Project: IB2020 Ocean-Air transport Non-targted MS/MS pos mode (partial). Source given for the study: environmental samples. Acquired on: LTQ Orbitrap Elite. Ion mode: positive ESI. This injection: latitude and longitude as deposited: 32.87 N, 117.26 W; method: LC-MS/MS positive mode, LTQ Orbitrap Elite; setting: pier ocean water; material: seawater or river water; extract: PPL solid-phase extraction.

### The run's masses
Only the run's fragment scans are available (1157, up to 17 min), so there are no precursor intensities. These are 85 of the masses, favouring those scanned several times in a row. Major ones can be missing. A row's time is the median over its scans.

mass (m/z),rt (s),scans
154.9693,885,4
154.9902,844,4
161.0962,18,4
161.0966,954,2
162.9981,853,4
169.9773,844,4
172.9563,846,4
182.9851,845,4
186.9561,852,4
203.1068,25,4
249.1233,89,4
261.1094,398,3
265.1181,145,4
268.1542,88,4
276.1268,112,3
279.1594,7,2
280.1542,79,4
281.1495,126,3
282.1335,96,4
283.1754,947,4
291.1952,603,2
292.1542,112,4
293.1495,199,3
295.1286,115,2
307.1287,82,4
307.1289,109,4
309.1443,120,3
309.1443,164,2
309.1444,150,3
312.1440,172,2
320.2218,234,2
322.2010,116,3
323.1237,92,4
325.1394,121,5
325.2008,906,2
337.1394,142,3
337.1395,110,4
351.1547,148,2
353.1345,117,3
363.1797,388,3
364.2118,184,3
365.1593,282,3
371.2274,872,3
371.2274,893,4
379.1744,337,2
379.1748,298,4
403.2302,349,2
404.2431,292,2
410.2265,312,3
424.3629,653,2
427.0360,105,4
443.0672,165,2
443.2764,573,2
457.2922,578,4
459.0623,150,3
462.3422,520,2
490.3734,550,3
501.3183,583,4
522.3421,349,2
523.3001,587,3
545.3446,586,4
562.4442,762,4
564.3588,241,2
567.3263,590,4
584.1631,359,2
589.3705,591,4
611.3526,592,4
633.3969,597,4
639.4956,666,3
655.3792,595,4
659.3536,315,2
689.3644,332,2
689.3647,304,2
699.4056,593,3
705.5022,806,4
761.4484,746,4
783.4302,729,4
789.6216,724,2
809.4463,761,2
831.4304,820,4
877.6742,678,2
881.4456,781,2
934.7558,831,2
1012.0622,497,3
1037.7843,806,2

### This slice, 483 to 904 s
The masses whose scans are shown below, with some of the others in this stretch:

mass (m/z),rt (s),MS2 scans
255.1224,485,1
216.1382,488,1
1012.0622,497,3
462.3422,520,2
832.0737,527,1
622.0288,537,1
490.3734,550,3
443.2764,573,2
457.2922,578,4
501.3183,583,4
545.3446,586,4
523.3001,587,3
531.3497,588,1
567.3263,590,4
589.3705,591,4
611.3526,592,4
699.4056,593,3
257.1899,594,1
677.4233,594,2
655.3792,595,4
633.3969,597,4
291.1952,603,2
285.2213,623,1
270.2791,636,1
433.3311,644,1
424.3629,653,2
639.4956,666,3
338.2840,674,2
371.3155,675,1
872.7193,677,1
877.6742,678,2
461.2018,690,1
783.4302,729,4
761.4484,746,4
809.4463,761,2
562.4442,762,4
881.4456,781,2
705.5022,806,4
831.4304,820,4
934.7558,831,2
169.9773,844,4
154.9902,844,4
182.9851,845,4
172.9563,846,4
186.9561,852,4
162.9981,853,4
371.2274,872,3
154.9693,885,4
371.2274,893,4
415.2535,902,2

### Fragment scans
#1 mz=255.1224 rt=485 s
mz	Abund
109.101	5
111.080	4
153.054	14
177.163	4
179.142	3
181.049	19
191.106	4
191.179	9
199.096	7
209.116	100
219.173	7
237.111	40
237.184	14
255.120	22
Composition C13H19O5+; not identified further.
Fragment ions:
- 109.101: C8H13+ loss of C5H6O5
- 153.054: C8H9O3+ loss of C5H10O2
- 181.049: C9H9O4+ loss of C4H10O
- 191.106: C12H15O2+ loss of CH2O2 + H2O
- 199.096: C10H15O4+ loss of C3H4O
- 209.116: C12H17O3+ loss of CH2O2
- 237.111: C13H17O4+ loss of H2O
- 255.120: C13H19O5+ precursor

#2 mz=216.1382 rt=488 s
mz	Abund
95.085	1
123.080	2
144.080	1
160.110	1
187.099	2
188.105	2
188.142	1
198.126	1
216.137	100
Composition C14H18NO+; not identified further.
Fragment ions:
- 95.085: C7H11+ loss of C7H7NO
- 123.080: C8H11O+ loss of C6H7N
- 144.080: C10H10N+ loss of C4H8O
- 187.099: C12H13NO+•
- 188.105: C12H14NO+ loss of C2H4
- 188.142: C13H18N+ loss of CO
- 216.137: C14H18NO+ precursor

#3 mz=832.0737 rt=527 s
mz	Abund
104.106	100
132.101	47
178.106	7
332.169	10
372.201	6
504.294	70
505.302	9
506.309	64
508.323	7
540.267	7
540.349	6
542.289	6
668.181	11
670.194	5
Low-mass fragments fit 132.101 C6H14NO2+, 104.106 C5H14NO+. Commonly read as 104.106 (choline), though other structures fit. No formula scored well. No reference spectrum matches.

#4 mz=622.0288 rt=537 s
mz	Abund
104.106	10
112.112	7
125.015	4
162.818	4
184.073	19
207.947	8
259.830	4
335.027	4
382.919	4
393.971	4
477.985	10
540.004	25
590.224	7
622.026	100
Low-mass fragments fit 112.112 C7H14N+, 104.106 C5H14NO+. Commonly read as 104.106 (choline), though other structures fit. No formula scored well. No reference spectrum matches.

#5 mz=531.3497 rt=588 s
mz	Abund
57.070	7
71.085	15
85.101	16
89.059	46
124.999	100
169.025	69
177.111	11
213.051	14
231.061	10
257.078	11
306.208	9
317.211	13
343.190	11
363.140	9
Ion C26H52NaO9+, likely [M+Na]+ of C26H52O9; structure open. This ion alone may not settle the call.
Fragment ions:
- 57.070: C4H9+
- 71.085: C5H11+
- 85.101: C6H13+
- 89.059: C4H9O2+
- 177.111: C8H17O4+

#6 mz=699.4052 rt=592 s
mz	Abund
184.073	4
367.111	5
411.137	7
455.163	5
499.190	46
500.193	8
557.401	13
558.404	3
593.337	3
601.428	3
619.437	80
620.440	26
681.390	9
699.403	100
Tentatively CCCCCCCCCCCCCOCCOCCOCCOCCOCCOCCOCCOCCOCCOP(=O)(O)O or a related isomer (C31H65O13P, [M+Na]+).
Fragment ions:
- 411.137: C14H29NaO10P+
- 455.163: C16H33NaO11P+
- 499.190: C18H37NaO12P+
- 557.401: C29H58NaO8+ loss of C2H7O5P
- 619.437: C31H64NaO10+ loss of HPO3
- 681.390: C31H63NaO12P+ loss of H2O
- 699.403: C31H65NaO13P+ precursor

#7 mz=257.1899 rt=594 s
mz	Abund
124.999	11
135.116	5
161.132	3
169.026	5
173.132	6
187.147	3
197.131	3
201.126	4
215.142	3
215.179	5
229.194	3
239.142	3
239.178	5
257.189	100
Composition C18H25O+; not identified further.
Fragment ions:
- 135.116: C10H15+ loss of C8H10O
- 161.132: C12H17+ loss of C6H8O
- 173.132: C13H17+ loss of C5H8O
- 187.147: C14H19+ loss of C4H6O
- 197.131: C15H17+ loss of C3H8O
- 201.126: C14H17O+ loss of C4H8
- 215.142: C15H19O+ loss of C3H6
- 215.179: C16H23+ loss of C2H2O
- 229.194: C17H25+ loss of CO
- 239.178: C18H23+ loss of H2O
- 257.189: C18H25O+ precursor

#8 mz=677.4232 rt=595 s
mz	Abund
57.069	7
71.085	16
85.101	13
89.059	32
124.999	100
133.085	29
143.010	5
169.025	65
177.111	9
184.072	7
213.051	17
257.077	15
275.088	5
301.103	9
Elutes with scan 6, and together they fit one molecule, C31H65O13P, as [M+Na]+ there and [M+H]+ here. Tentatively CCCCCCCCCCCCCOCCOCCOCCOCCOCCOCCOCCOCCOCCOP(=O)(O)O or a related isomer (C31H65O13P, [M+H]+). Likely class: Organic phosphoric acids and derivatives.
Fragment ions:
- 57.069: C4H9+
- 71.085: C5H11+
- 85.101: C6H13+
- 89.059: C4H9O2+
- 124.999: C2H6O4P+
- 133.085: C6H13O3+
- 143.010: C2H8O5P+
- 169.025: C4H10O5P+
- 177.111: C8H17O4+
- 213.051: C6H14O6P+
- 257.077: C8H18O7P+
- 275.088: C8H20O8P+
- 301.103: C10H22O8P+

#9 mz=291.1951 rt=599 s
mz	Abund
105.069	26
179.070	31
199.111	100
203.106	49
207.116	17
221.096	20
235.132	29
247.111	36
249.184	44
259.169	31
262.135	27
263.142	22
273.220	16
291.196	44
Ion C18H27O3+, likely [M+H]+ of C18H26O3; structure open.

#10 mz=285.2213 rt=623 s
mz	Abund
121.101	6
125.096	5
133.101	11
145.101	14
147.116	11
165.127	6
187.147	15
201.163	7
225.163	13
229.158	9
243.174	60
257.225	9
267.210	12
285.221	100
Composition C20H29O+; not identified further.
Fragment ions:
- 121.101: C9H13+ loss of C11H16O
- 125.096: C8H13O+ loss of C12H16
- 133.101: C10H13+ loss of C10H16O
- 145.101: C11H13+ loss of C9H16O
- 147.116: C11H15+ loss of C9H14O
- 165.127: C11H17O+ loss of C9H12
- 187.147: C14H19+ loss of C6H10O
- 201.163: C15H21+ loss of C5H8O
- 225.163: C17H21+ loss of C3H8O
- 229.158: C16H21O+ loss of C4H8
- 243.174: C17H23O+ loss of C3H6
- 257.225: C19H29+ loss of CO
- 267.210: C20H27+ loss of H2O
- 285.221: C20H29O+ precursor

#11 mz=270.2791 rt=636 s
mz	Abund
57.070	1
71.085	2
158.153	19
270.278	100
Ion C17H36NO+, likely [M+H]+ of C17H35NO; structure open.
Chance of each structure for C17H35NO [M+H]+:
- N-octylnonanamide, CCCCCCCCNC(=O)CCCCCCCC 15%
- N,N-dioctylformamide, CCCCCCCCN(C=O)CCCCCCCC 4%
- N-(2-ethylhexyl)nonanamide, CCCCCCCCC(=O)NCC(CC)CCCC 3%
- not listed 78%
Fragment ions:
- 71.085: C5H11+ loss of C12H25NO
- 158.153: C9H20NO+ loss of C8H16
- 270.278: C17H36NO+ precursor

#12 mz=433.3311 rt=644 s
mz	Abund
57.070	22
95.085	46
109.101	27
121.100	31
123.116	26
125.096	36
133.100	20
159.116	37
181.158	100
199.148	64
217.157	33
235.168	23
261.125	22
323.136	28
Low-mass fragments fit 125.096 C8H13O+, 121.100 C9H13+, 109.101 C8H13+, 95.085 C7H11+, 57.070 C4H9+. No formula scored well. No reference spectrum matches.

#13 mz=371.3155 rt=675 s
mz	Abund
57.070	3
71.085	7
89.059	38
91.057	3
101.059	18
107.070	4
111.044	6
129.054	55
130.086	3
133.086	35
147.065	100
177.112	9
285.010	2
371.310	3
[M+H]+ of C22H42O4. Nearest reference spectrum Di(2-ethylhexyl) adipate, CCCCC(CC)COC(=O)CCCCC(=O)OCC(CC)CCCC; the fit is partial, so an isomer is as likely.
Fragment ions:
- 57.070: C4H9+
- 71.085: C5H11+
- 101.059: C5H9O2+
- 111.044: C6H7O2+
- 129.054: C6H9O3+
- 147.065: C6H11O4+
- 371.310: C22H43O4+ precursor

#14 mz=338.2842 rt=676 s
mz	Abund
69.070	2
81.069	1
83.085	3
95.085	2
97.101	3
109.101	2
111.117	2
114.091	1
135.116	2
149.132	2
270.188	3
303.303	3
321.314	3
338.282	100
Low-mass fragments fit 149.132 C11H17+, 135.116 C10H15+, 114.091 C6H12NO+, 111.117 C8H15+, 109.101 C8H13+, 97.101 C7H13+, 95.085 C7H11+, 83.085 C6H11+, 81.069 C6H9+, 69.070 C5H9+. No formula scored well. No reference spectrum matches.

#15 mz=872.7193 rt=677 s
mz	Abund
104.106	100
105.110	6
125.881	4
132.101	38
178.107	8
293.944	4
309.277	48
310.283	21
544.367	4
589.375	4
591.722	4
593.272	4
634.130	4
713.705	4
Low-mass fragments fit 132.101 C6H14NO2+, 104.106 C5H14NO+. Commonly read as 104.106 (choline), though other structures fit. No formula scored well. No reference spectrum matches.

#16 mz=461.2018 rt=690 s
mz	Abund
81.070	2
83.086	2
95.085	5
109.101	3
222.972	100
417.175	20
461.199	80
Level 4: C21H32O11 | [M+H]+.
Fragment ions:
- 95.085: C7H11+
- 417.175: C19H29O10+ loss of C2H4O
- 461.199: C21H33O11+ precursor

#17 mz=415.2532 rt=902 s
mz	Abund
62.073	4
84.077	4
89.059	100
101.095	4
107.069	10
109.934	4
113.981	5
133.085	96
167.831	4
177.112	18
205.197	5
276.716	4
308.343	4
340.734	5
Low-mass fragments fit 133.085 C6H13O3+, 89.059 C4H9O2+. Commonly read as 133.085 (polyethylene glycol unit), 89.059 (polyethylene glycol unit), though other structures fit. Formula candidates: C18H39O10+, score 0.28. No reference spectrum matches.

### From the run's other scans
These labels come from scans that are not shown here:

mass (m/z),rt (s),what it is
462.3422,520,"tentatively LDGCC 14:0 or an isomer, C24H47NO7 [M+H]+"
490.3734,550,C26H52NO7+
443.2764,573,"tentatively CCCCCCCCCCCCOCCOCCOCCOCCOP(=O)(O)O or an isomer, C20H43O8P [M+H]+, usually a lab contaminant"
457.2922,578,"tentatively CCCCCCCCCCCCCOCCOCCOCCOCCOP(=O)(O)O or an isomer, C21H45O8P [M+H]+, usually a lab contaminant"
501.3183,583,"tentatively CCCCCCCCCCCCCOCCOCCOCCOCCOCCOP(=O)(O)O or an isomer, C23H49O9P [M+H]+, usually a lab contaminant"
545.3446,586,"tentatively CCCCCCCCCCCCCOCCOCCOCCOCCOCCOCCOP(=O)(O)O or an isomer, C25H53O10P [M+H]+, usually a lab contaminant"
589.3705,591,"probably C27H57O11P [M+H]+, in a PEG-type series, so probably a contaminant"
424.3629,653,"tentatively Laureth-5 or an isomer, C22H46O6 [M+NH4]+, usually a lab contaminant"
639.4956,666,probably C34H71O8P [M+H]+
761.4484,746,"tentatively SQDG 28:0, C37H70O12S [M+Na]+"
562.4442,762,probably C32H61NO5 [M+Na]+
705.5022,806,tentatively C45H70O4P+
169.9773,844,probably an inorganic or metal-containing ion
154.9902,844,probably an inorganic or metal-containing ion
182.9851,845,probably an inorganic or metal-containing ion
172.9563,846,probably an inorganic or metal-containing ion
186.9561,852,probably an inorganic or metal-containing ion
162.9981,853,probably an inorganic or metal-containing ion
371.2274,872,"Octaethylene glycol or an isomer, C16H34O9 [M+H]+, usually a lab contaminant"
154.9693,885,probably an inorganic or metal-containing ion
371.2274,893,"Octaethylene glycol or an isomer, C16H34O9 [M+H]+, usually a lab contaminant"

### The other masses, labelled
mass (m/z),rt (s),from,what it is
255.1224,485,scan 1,C13H19O5+
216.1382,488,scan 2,C14H18NO+
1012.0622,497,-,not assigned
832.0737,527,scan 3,not assigned
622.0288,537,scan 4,not assigned
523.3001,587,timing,"probably [M+Na]+ of the molecule that gives 501.3183 (tentatively CCCCCCCCCCCCCOCCOCCOCCOCCOCCOP(=O)(O)O or an isomer), usually a lab contaminant"
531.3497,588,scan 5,probably C26H52O9 [M+Na]+
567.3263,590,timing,"probably [M+Na]+ of the molecule that gives 545.3446 (tentatively CCCCCCCCCCCCCOCCOCCOCCOCCOCCOCCOP(=O)(O)O or an isomer), usually a lab contaminant"
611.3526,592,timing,"probably [M+Na]+ of the molecule that gives 589.3705 (C27H57O11P), in a PEG-type series, so probably a contaminant"
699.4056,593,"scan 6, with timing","probably [M+Na]+ of the molecule that gives 677.4233 (C31H65O13P), usually a lab contaminant"
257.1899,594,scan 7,C18H25O+
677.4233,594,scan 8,"tentatively CCCCCCCCCCCCCOCCOCCOCCOCCOCCOCCOCCOCCOCCOP(=O)(O)O or an isomer, C31H65O13P [M+H]+, usually a lab contaminant"
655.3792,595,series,"likely an ethoxylated polymer, one of a series with steps of C2H4O"
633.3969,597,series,"likely an ethoxylated polymer, one of a series with steps of C2H4O"
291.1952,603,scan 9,probably C18H26O3 [M+H]+
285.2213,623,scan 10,C20H29O+
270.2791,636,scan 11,probably C17H35NO [M+H]+
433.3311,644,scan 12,not assigned
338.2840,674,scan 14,not assigned
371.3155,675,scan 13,"tentatively Di(2-ethylhexyl) adipate or an isomer, C22H42O4 [M+H]+, usually a lab contaminant"
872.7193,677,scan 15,not assigned
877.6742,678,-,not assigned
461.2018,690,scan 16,probably C21H32O11 [M+H]+
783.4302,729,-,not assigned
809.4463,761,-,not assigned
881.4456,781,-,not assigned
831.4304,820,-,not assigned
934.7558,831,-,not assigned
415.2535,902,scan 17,not assigned

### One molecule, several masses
- At 583 s, 2 masses probably come from one molecule, tentatively CCCCCCCCCCCCCOCCOCCOCCOCCOCCOP(=O)(O)O or an isomer (C23H49O9P), usually a lab contaminant: 501.3183 [M+H]+ and 523.3001 [M+Na]+.
- At 586 s, 2 masses probably come from one molecule, tentatively CCCCCCCCCCCCCOCCOCCOCCOCCOCCOCCOP(=O)(O)O or an isomer (C25H53O10P), usually a lab contaminant: 545.3446 [M+H]+ and 567.3263 [M+Na]+.
- At 591 s, 2 masses probably come from one molecule, C27H57O11P, in a PEG-type series, so probably a contaminant: 589.3705 [M+H]+ and 611.3526 [M+Na]+.
- At 594 s, 2 masses probably come from one molecule, tentatively CCCCCCCCCCCCCOCCOCCOCCOCCOCCOCCOCCOCCOCCOP(=O)(O)O or an isomer (C31H65O13P), usually a lab contaminant: 677.4233 [M+H]+ and 699.4056 [M+Na]+.